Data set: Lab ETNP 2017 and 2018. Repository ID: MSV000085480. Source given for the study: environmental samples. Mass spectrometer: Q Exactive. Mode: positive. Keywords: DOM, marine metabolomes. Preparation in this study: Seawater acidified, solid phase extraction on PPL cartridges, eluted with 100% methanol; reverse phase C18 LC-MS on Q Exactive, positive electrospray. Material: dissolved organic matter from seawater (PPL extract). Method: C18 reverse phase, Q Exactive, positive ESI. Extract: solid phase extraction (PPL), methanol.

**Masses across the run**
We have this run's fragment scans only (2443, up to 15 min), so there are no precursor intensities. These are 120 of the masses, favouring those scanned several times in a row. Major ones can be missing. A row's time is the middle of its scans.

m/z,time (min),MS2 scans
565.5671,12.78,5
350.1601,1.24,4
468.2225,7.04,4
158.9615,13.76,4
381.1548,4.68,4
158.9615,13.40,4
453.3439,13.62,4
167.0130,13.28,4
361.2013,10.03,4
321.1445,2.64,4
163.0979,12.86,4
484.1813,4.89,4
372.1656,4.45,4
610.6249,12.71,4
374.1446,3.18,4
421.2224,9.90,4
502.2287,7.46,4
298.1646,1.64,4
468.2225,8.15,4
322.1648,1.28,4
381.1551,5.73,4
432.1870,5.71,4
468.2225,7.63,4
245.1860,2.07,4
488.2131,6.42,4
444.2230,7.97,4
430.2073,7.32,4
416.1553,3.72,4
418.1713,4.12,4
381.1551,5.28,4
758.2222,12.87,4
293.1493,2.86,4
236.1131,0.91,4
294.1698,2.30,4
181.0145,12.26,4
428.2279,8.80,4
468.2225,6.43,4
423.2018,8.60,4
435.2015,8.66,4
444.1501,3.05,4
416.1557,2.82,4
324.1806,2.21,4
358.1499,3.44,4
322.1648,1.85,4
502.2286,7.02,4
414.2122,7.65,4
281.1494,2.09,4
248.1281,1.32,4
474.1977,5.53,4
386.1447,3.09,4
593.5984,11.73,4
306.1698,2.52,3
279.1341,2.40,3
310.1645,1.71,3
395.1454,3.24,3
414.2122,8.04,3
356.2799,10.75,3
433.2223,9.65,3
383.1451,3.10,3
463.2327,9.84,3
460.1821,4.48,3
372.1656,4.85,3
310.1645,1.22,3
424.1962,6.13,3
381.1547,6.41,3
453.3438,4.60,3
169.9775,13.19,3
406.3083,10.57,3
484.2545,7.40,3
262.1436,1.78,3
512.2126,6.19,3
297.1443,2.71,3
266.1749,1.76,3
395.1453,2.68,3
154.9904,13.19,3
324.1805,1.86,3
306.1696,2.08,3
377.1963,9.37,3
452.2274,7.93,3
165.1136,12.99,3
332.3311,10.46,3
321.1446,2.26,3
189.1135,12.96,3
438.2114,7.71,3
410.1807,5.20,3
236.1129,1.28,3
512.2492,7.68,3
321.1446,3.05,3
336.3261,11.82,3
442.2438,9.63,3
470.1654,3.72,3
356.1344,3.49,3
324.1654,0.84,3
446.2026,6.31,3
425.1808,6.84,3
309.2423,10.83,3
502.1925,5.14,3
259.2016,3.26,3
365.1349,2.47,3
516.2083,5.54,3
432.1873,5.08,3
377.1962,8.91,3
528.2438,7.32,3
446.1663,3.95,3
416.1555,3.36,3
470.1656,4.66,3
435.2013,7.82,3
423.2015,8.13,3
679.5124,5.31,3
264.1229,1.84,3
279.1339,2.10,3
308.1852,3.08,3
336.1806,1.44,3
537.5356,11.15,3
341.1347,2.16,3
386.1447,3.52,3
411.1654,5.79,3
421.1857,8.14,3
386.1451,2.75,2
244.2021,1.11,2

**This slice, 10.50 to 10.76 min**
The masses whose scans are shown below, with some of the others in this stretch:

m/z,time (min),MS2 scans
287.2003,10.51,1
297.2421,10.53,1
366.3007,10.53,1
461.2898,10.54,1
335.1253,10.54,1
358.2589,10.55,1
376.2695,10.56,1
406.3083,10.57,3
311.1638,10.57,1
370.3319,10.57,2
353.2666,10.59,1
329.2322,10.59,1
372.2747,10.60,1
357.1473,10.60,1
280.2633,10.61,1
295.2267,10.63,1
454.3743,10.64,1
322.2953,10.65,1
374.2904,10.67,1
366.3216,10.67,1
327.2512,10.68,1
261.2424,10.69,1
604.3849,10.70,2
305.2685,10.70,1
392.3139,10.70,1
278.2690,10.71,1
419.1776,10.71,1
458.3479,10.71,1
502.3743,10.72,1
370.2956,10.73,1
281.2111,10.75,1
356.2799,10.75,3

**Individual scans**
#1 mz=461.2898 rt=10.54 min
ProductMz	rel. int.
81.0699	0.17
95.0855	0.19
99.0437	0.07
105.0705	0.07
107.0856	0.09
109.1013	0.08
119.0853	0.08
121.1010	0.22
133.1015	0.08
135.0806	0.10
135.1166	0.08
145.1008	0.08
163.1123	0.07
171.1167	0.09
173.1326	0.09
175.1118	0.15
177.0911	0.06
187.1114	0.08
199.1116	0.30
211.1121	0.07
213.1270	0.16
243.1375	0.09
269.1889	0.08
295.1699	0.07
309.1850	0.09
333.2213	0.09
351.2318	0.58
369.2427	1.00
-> Likely formula C27H40O6 ([M+H]+, ion C27H41O6+). (p = 0.85).
Peak assignments: 81.0699 = C6H9+; 95.0855 = C7H11+; 99.0437 = C5H7O2+; 105.0705 = C8H9+; 107.0856 = C8H11+; 109.1013 = C8H13+; 119.0853 = C9H11+; 121.1010 = C9H13+; 133.1015 = C10H13+; 135.0806 = C9H11O+; 135.1166 = C10H15+; 145.1008 = C11H13+; 163.1123 = C11H15O+; 171.1167 = C13H15+; 173.1326 = C13H17+; 175.1118 = C12H15O+; 177.0911 = C11H13O2+; 187.1114 = C13H15O+; 199.1116 = C14H15O+; 211.1121 = C15H15O+; 213.1270 = C15H17O+; 243.1375 = C16H19O2+; 269.1889 = C19H25O+; 333.2213 = C24H29O+; 351.2318 = C24H31O2+; 369.2427 = C24H33O3+ loss of C3H8O3

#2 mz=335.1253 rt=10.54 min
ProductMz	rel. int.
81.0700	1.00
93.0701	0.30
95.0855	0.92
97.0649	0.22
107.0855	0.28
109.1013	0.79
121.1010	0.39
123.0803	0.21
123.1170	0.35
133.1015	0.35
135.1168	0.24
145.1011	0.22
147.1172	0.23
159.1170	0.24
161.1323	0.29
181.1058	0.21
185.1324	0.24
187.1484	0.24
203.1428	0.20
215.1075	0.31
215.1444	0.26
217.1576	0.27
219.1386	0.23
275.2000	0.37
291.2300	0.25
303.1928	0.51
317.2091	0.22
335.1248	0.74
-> Tentative composition C19H20NaO4+. (p = 0.57).
Peak assignments: 81.0700 = C6H9+; 93.0701 = C7H9+; 95.0855 = C7H11+; 97.0649 = C6H9O+; 107.0855 = C8H11+; 109.1013 = C8H13+; 121.1010 = C9H13+; 123.0803 = C8H11O+; 123.1170 = C9H15+; 133.1015 = C10H13+; 135.1168 = C10H15+; 145.1011 = C11H13+; 147.1172 = C11H15+; 159.1170 = C12H15+; 161.1323 = C12H17+; 185.1324 = C14H17+; 215.1075 = C14H15O2+; 335.1248 = C19H20NaO4+ precursor

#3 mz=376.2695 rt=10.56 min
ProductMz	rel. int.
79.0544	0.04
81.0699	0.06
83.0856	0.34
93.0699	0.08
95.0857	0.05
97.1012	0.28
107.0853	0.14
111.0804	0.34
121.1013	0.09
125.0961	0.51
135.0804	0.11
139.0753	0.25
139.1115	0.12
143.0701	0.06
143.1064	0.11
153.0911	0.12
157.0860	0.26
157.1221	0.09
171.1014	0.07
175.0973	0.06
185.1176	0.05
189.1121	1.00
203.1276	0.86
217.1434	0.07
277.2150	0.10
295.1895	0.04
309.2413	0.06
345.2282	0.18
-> Likely formula C19H34O6 ([M+NH4]+, ion C19H38NO6+). (p = 0.88).
Peak assignments: 79.0544 = C6H7+; 81.0699 = C6H9+; 83.0856 = C6H11+; 93.0699 = C7H9+; 95.0857 = C7H11+; 97.1012 = C7H13+; 107.0853 = C8H11+; 111.0804 = C7H11O+; 121.1013 = C9H13+; 125.0961 = C8H13O+; 135.0804 = C9H11O+; 139.0753 = C8H11O2+; 139.1115 = C9H15O+; 143.0701 = C7H11O3+; 143.1064 = C8H15O2+; 153.0911 = C9H13O2+; 157.0860 = C8H13O3+; 157.1221 = C9H17O2+; 171.1014 = C9H15O3+; 175.0973 = C8H15O4+; 185.1176 = C10H17O3+; 189.1121 = C9H17O4+; 203.1276 = C10H19O4+; 217.1434 = C11H21O4+; 345.2282 = C18H33O6+ loss of CH5N

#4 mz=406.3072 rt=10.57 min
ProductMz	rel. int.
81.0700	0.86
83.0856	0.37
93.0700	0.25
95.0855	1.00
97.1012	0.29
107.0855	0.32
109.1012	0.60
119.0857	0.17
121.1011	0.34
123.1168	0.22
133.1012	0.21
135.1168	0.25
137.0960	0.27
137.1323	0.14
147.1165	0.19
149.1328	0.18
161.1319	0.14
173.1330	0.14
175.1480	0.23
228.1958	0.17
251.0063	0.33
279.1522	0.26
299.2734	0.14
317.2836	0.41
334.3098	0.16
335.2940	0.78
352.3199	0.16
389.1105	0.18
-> By mass alone: 173.1330 C13H17+, 161.1319 C12H17+, 149.1328 C11H17+, 147.1165 C11H15+, 137.1323 C10H17+, 137.0960 C9H13O+, 135.1168 C10H15+, 133.1012 C10H13+, 123.1168 C9H15+, 121.1011 C9H13+, 119.0857 C9H11+, 109.1012 C8H13+, 107.0855 C8H11+, 97.1012 C7H13+, 95.0855 C7H11+, 93.0700 C7H9+, 83.0856 C6H11+, 81.0700 C6H9+. Tentative formulas, best first: C23H40N3O3+ 0.15; C21H45NO4P+ 0.12.

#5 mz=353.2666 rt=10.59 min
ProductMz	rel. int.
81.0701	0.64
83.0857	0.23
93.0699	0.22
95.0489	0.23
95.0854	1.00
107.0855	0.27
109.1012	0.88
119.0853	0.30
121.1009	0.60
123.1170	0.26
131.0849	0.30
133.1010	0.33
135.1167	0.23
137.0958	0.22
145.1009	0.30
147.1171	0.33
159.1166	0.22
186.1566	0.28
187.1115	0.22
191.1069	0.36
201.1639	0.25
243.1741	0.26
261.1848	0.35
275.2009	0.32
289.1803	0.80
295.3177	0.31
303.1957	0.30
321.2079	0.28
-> Likely formula C19H38O4 ([M+Na]+, ion C19H38NaO4+). This ion alone may not settle the call. (p = 0.89).
Peak assignments: 81.0701 = C6H9+; 83.0857 = C6H11+; 93.0699 = C7H9+; 95.0489 = C6H7O+; 95.0854 = C7H11+; 107.0855 = C8H11+; 109.1012 = C8H13+; 119.0853 = C9H11+; 121.1009 = C9H13+; 123.1170 = C9H15+; 131.0849 = C10H11+; 133.1010 = C10H13+; 135.1167 = C10H15+; 137.0958 = C9H13O+; 145.1009 = C11H13+; 147.1171 = C11H15+; 159.1166 = C12H15+

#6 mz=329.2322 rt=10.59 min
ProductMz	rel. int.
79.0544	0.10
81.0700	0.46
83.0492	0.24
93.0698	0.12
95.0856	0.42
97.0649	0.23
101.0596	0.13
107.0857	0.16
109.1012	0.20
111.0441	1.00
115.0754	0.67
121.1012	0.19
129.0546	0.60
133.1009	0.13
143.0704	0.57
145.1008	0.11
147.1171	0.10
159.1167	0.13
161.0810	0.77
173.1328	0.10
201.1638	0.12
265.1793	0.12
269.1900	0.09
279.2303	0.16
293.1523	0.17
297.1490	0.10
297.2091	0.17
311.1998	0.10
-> Likely formula C18H32O5 ([M+H]+, ion C18H33O5+). (p = 0.84).
Peak assignments: 79.0544 = C6H7+; 81.0700 = C6H9+; 83.0492 = C5H7O+; 93.0698 = C7H9+; 95.0856 = C7H11+; 97.0649 = C6H9O+; 101.0596 = C5H9O2+; 107.0857 = C8H11+; 109.1012 = C8H13+; 111.0441 = C6H7O2+; 115.0754 = C6H11O2+; 121.1012 = C9H13+; 129.0546 = C6H9O3+; 133.1009 = C10H13+; 143.0704 = C7H11O3+; 145.1008 = C11H13+; 147.1171 = C11H15+; 159.1167 = C12H15+; 161.0810 = C7H13O4+; 173.1328 = C13H17+; 201.1638 = C15H21+; 265.1793 = C16H25O3+

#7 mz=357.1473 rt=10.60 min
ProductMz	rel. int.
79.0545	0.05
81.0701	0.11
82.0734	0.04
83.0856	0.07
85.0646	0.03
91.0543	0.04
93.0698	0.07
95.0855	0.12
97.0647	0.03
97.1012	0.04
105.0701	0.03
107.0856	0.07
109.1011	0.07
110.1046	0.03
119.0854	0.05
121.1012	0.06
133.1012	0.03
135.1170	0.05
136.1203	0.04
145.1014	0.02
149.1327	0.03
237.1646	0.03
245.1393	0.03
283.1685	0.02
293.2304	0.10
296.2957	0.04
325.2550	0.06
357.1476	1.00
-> By mass alone: 149.1327 C11H17+, 145.1014 C11H13+, 135.1170 C10H15+, 133.1012 C10H13+, 121.1012 C9H13+, 119.0854 C9H11+, 109.1011 C8H13+, 107.0856 C8H11+, 105.0701 C8H9+, 97.1012 C7H13+, 97.0647 C6H9O+, 95.0855 C7H11+, 93.0698 C7H9+, 91.0543 C7H7+, 85.0646 C5H9O+, 83.0856 C6H11+, 81.0701 C6H9+, 79.0545 C6H7+. Possible markers: 91.0543 (benzyl or tropylium).

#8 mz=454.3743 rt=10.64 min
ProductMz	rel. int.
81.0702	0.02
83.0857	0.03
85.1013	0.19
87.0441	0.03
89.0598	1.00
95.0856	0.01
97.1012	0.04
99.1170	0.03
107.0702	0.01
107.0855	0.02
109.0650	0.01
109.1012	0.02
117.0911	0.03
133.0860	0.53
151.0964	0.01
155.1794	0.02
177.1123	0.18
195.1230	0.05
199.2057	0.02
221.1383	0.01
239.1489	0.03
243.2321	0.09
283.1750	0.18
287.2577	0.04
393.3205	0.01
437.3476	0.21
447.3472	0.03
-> [M+NH4]+ of C23H48O7; a weak lead is CCCCCCCCCCCOCCOCCOCCOCCOCCOCCO or something close to it. (p = 0.66). Class: Organooxygen compounds.
Peak assignments: 85.1013 = C6H13+; 89.0598 = C4H9O2+; 133.0860 = C6H13O3+; 177.1123 = C8H17O4+; 195.1230 = C8H19O5+; 243.2321 = C15H31O2+; 283.1750 = C12H27O7+; 437.3476 = C23H49O7+ loss of NH3

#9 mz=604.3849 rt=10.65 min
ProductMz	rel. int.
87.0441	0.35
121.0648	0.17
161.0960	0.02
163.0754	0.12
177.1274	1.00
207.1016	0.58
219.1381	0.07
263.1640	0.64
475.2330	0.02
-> Likely Cc1cc(CCC(=O)OCCOCCOCCOC(=O)CCc2cc(C)c(O)c(C(C)(C)C)c2)cc(C(C)(C)C)c1O (C34H50O8, [M+NH4]+). (p = 0.85). Class: Benzene and substituted derivatives.
Ranked candidates for C34H50O8 [M+NH4]+: 0.85 Cc1cc(CCC(=O)OCCOCCOCCOC(=O)CCc2cc(C)c(O)c(C(C)(C)C)c2)cc(C(C)(C)C)c1O; 0.15 not listed
Peak assignments: 87.0441 = C4H7O2+; 121.0648 = C8H9O+; 163.0754 = C10H11O2+; 177.1274 = C12H17O+ (piece *Cc1cc(C)c(O)c(C(C)(C)C)c1); 207.1016 = C12H15O3+; 219.1381 = C14H19O2+ (piece *C(=O)CCc1cc(C)c(O)c(C(C)(C)C)c1); 263.1640 = C16H23O3+ (piece *CCOC(=O)CCc1cc(C)c(O)c(C(C)(C)C)c1)

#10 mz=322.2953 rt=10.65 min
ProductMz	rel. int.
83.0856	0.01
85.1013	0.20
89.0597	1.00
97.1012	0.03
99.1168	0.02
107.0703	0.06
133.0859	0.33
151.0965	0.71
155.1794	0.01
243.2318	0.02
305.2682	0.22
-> [M+NH4]+ of C17H36O4; a weak lead is 2-[2-(2-undecoxyethoxy)ethoxy]ethanol, CCCCCCCCCCCOCCOCCOCCO or something close to it. (p = 0.69). Class: Organooxygen compounds.
Peak assignments: 85.1013 = C6H13+; 107.0703 = C4H11O3+; 151.0965 = C6H15O4+; 305.2682 = C17H37O4+ loss of NH3

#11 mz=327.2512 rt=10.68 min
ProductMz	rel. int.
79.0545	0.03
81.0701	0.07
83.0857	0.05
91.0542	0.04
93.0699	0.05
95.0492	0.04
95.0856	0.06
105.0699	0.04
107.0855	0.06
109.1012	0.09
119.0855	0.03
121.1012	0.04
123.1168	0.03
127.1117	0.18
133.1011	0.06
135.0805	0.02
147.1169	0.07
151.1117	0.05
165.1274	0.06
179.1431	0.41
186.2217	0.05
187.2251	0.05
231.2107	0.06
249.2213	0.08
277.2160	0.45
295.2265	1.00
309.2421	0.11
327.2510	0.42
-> Appears at about the same time as scan 10, and the two masses fit one molecule, C17H36O4, as [M+NH4]+ there and [M+Na]+ here. So this ion is probably C17H36NaO4+.

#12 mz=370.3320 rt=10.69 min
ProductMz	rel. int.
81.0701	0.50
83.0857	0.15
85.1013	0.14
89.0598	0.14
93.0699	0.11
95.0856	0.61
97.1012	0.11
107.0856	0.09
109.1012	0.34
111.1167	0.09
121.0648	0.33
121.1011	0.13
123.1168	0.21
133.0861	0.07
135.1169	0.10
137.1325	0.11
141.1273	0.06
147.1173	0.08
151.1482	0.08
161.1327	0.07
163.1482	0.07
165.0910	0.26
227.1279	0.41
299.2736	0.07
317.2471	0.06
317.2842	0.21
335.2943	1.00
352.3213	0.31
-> Composition C22H44NO3+; not identified further. (p = 0.99).
Peak assignments: 81.0701 = C6H9+; 83.0857 = C6H11+; 85.1013 = C6H13+; 93.0699 = C7H9+; 95.0856 = C7H11+; 97.1012 = C7H13+; 107.0856 = C8H11+; 109.1012 = C8H13+; 111.1167 = C8H15+; 121.0648 = C8H9O+; 121.1011 = C9H13+; 123.1168 = C9H15+; 135.1169 = C10H15+; 137.1325 = C10H17+; 141.1273 = C9H17O+; 147.1173 = C11H15+; 151.1482 = C11H19+; 161.1327 = C12H17+; 163.1482 = C12H19+; 165.0910 = C10H13O2+; 299.2736 = C22H35+; 317.2842 = C22H37O+ loss of 2 H2O + NH3; 335.2943 = C22H39O2+ loss of H2O + NH3; 352.3213 = C22H42NO2+ loss of H2O

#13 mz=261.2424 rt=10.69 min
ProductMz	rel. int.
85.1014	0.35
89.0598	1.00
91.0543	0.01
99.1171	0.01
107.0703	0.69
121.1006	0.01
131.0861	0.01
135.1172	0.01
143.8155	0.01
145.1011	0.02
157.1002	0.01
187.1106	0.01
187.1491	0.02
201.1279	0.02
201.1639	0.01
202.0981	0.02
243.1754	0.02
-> [M+H]+ of C15H32O3; probably 2-(2-undecoxyethoxy)ethanol, CCCCCCCCCCCOCCOCCO or a near isomer. (p = 0.72). Class: Organooxygen compounds.
Peak assignments: 85.1014 = C6H13+; 107.0703 = C4H11O3+

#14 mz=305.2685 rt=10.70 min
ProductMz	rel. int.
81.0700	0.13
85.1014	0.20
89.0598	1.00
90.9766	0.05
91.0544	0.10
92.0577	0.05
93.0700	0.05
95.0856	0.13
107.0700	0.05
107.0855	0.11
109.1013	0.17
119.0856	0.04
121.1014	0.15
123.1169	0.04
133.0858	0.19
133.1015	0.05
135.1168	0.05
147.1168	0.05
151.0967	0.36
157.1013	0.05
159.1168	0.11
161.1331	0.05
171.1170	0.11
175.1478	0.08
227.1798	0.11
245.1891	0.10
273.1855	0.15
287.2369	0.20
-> Appears at about the same time as scan 10, and together they fit one molecule, C17H36O4, as [M+NH4]+ there and [M+H]+ here. So this ion is probably C17H37O4+.
Ranked candidates for C17H36O4 [M+H]+: 0.42 2-[2-(2-undecoxyethoxy)ethoxy]ethanol, CCCCCCCCCCCOCCOCCOCCO; 0.58 not listed
Peak assignments: 81.0700 = C6H9+; 85.1014 = C6H13+; 91.0544 = C7H7+; 93.0700 = C7H9+; 95.0856 = C7H11+; 107.0700 = C4H11O3+; 107.0855 = C8H11+; 109.1013 = C8H13+; 119.0856 = C9H11+; 121.1014 = C9H13+; 123.1169 = C9H15+; 133.1015 = C10H13+; 135.1168 = C10H15+; 147.1168 = C11H15+; 151.0967 = C6H15O4+; 161.1331 = C12H17+

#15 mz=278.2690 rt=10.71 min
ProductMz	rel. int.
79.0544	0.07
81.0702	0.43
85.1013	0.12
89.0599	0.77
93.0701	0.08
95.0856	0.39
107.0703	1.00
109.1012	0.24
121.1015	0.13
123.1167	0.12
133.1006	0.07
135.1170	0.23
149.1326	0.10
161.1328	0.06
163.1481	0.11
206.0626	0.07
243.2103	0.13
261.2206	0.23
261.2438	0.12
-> Elutes with scan 13, and the two masses fit one molecule, C15H32O3, as [M+H]+ there and [M+NH4]+ here. [M+NH4]+ of C15H32O3; a weak lead is 2-(2-undecoxyethoxy)ethanol, CCCCCCCCCCCOCCOCCO or something close to it. (p = 0.51).
Ranked candidates for C15H32O3 [M+NH4]+: 0.32 2-(2-undecoxyethoxy)ethanol, CCCCCCCCCCCOCCOCCO; 0.68 not listed
Peak assignments: 79.0544 = C6H7+; 81.0702 = C6H9+; 85.1013 = C6H13+; 93.0701 = C7H9+; 95.0856 = C7H11+; 107.0703 = C4H11O3+; 109.1012 = C8H13+; 121.1015 = C9H13+; 123.1167 = C9H15+; 135.1170 = C10H15+; 149.1326 = C11H17+

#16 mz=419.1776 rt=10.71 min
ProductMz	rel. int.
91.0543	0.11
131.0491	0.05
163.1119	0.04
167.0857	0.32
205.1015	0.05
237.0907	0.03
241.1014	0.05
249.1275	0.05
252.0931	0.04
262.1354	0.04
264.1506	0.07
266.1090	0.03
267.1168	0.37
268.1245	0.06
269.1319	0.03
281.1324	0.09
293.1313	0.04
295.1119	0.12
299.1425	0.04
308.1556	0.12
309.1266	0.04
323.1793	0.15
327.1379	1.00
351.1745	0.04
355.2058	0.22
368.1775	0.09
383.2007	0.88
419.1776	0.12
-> Precursor loses HCl to 383.2007. By mass alone: 91.0543 C7H7+. Tentative formulas, best first: C27H28ClO2+ 0.28.

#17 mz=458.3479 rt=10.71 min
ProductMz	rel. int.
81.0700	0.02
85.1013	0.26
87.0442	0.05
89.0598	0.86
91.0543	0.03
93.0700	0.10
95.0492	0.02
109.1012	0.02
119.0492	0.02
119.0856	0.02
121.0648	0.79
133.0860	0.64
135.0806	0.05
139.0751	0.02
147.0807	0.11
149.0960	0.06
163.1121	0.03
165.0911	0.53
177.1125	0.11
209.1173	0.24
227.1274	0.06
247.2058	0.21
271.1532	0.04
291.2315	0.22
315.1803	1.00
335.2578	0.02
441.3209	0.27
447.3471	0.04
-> Likely formula C25H44O6 ([M+NH4]+, ion C25H48NO6+). (p = 1.00). Class: Benzene and substituted derivatives.
Ranked candidates for C25H44O6 [M+NH4]+: 0.28 CCCCCCC(C)(C)c1ccc(OCCOCCOCCOCCOCCO)cc1; 0.14 CCCCCCCCCc1ccc(OCCOCCOCCOCCOCCO)cc1; 0.58 not listed
Peak assignments: 85.1013 = C6H13+; 87.0442 = C4H7O2+; 93.0700 = C7H9+; 121.0648 = C8H9O+; 135.0806 = C9H11O+; 147.0807 = C10H11O+; 149.0960 = C10H13O+; 165.0911 = C10H13O2+; 209.1173 = C12H17O3+; 227.1274 = C12H19O4+; 247.2058 = C17H27O+; 271.1532 = C14H23O5+; 315.1803 = C16H27O6+; 441.3209 = C25H45O6+ loss of NH3

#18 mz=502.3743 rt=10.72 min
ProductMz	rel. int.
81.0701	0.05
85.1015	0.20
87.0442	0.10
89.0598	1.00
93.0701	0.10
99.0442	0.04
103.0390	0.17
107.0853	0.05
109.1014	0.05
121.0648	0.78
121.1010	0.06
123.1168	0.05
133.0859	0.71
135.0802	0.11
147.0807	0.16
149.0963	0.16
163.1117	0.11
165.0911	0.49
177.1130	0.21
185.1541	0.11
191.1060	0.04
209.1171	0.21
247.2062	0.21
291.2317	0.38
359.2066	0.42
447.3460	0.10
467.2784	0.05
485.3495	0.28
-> Likely formula C27H48O7 ([M+NH4]+, ion C27H52NO7+). (p = 0.98). Class: Benzene and substituted derivatives.
Ranked candidates for C27H48O7 [M+NH4]+: 0.21 CCCCCCC(C)(C)c1ccc(OCCOCCOCCOCCOCCOCCO)cc1; 0.14 CCCCCCCCCc1ccc(OCCOCCOCCOCCOCCOCCO)cc1; 0.65 not listed
Peak assignments: 81.0701 = C6H9+; 85.1015 = C6H13+; 87.0442 = C4H7O2+; 93.0701 = C7H9+; 99.0442 = C5H7O2+; 103.0390 = C4H7O3+; 107.0853 = C8H11+; 109.1014 = C8H13+; 121.0648 = C8H9O+; 121.1010 = C9H13+; 123.1168 = C9H15+; 135.0802 = C9H11O+; 147.0807 = C10H11O+; 149.0963 = C10H13O+; 163.1117 = C11H15O+; 165.0911 = C10H13O2+; 185.1541 = C11H21O2+; 191.1060 = C12H15O2+; 209.1171 = C12H17O3+; 247.2062 = C17H27O+; 359.2066 = C18H31O7+

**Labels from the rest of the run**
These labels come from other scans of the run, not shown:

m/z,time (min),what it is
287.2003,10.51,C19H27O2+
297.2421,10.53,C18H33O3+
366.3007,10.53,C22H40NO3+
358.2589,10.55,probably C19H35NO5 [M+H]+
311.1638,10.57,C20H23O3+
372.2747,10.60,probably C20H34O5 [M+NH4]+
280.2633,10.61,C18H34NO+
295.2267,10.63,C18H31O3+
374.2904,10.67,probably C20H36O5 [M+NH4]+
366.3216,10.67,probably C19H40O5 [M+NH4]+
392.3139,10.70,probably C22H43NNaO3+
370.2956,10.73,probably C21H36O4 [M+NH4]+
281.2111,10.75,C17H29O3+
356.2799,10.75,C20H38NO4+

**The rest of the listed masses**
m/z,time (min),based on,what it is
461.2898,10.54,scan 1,probably C27H40O6 [M+H]+
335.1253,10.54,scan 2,tentatively C19H20NaO4+
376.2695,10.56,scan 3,probably C19H34O6 [M+NH4]+
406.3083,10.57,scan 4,unknown
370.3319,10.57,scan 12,C22H44NO3+
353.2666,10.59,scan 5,probably C19H38O4 [M+Na]+
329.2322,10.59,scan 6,probably C18H32O5 [M+H]+
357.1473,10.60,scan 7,unknown
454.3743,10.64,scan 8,"tentatively CCCCCCCCCCCOCCOCCOCCOCCOCCOCCO or an isomer, C23H48O7 [M+NH4]+, usually a lab contaminant"
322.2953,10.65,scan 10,"tentatively 2-[2-(2-undecoxyethoxy)ethoxy]ethanol or an isomer, C17H36O4 [M+NH4]+, usually a lab contaminant"
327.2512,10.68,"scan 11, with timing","probably [M+Na]+ of the molecule that gives 322.2953 (tentatively 2-[2-(2-undecoxyethoxy)ethoxy]ethanol or an isomer), usually a lab contaminant"
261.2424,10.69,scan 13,"likely 2-(2-undecoxyethoxy)ethanol or an isomer, C15H32O3 [M+H]+, usually a lab contaminant"
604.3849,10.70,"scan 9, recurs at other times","likely Cc1cc(CCC(=O)OCCOCCOCCOC(=O)CCc2cc(C)c(O)c(C(C)(C)C)c2)cc(C(C)(C)C)c1O, C34H50O8 [M+NH4]+, usually a lab contaminant (perhaps background, or a peak's tail)"
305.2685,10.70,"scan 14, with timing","probably [M+H]+ of the molecule that gives 322.2953 (tentatively 2-[2-(2-undecoxyethoxy)ethoxy]ethanol or an isomer), usually a lab contaminant"
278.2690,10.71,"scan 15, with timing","probably [M+NH4]+ of the molecule that gives 261.2424 (likely 2-(2-undecoxyethoxy)ethanol or an isomer), usually a lab contaminant"
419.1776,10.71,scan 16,unknown
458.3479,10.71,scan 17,probably C25H44O6 [M+NH4]+
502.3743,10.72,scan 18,probably C27H48O7 [M+NH4]+

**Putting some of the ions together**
- At 10.65 min, 3 masses probably come from one molecule, tentatively 2-[2-(2-undecoxyethoxy)ethoxy]ethanol or an isomer (C17H36O4), usually a lab contaminant: 322.2953 [M+NH4]+, 305.2685 [M+H]+ and 327.2512 [M+Na]+.
- At 10.69 min, 2 masses probably come from one molecule, likely 2-(2-undecoxyethoxy)ethanol or an isomer (C15H32O3), usually a lab contaminant: 261.2424 [M+H]+ and 278.2690 [M+NH4]+.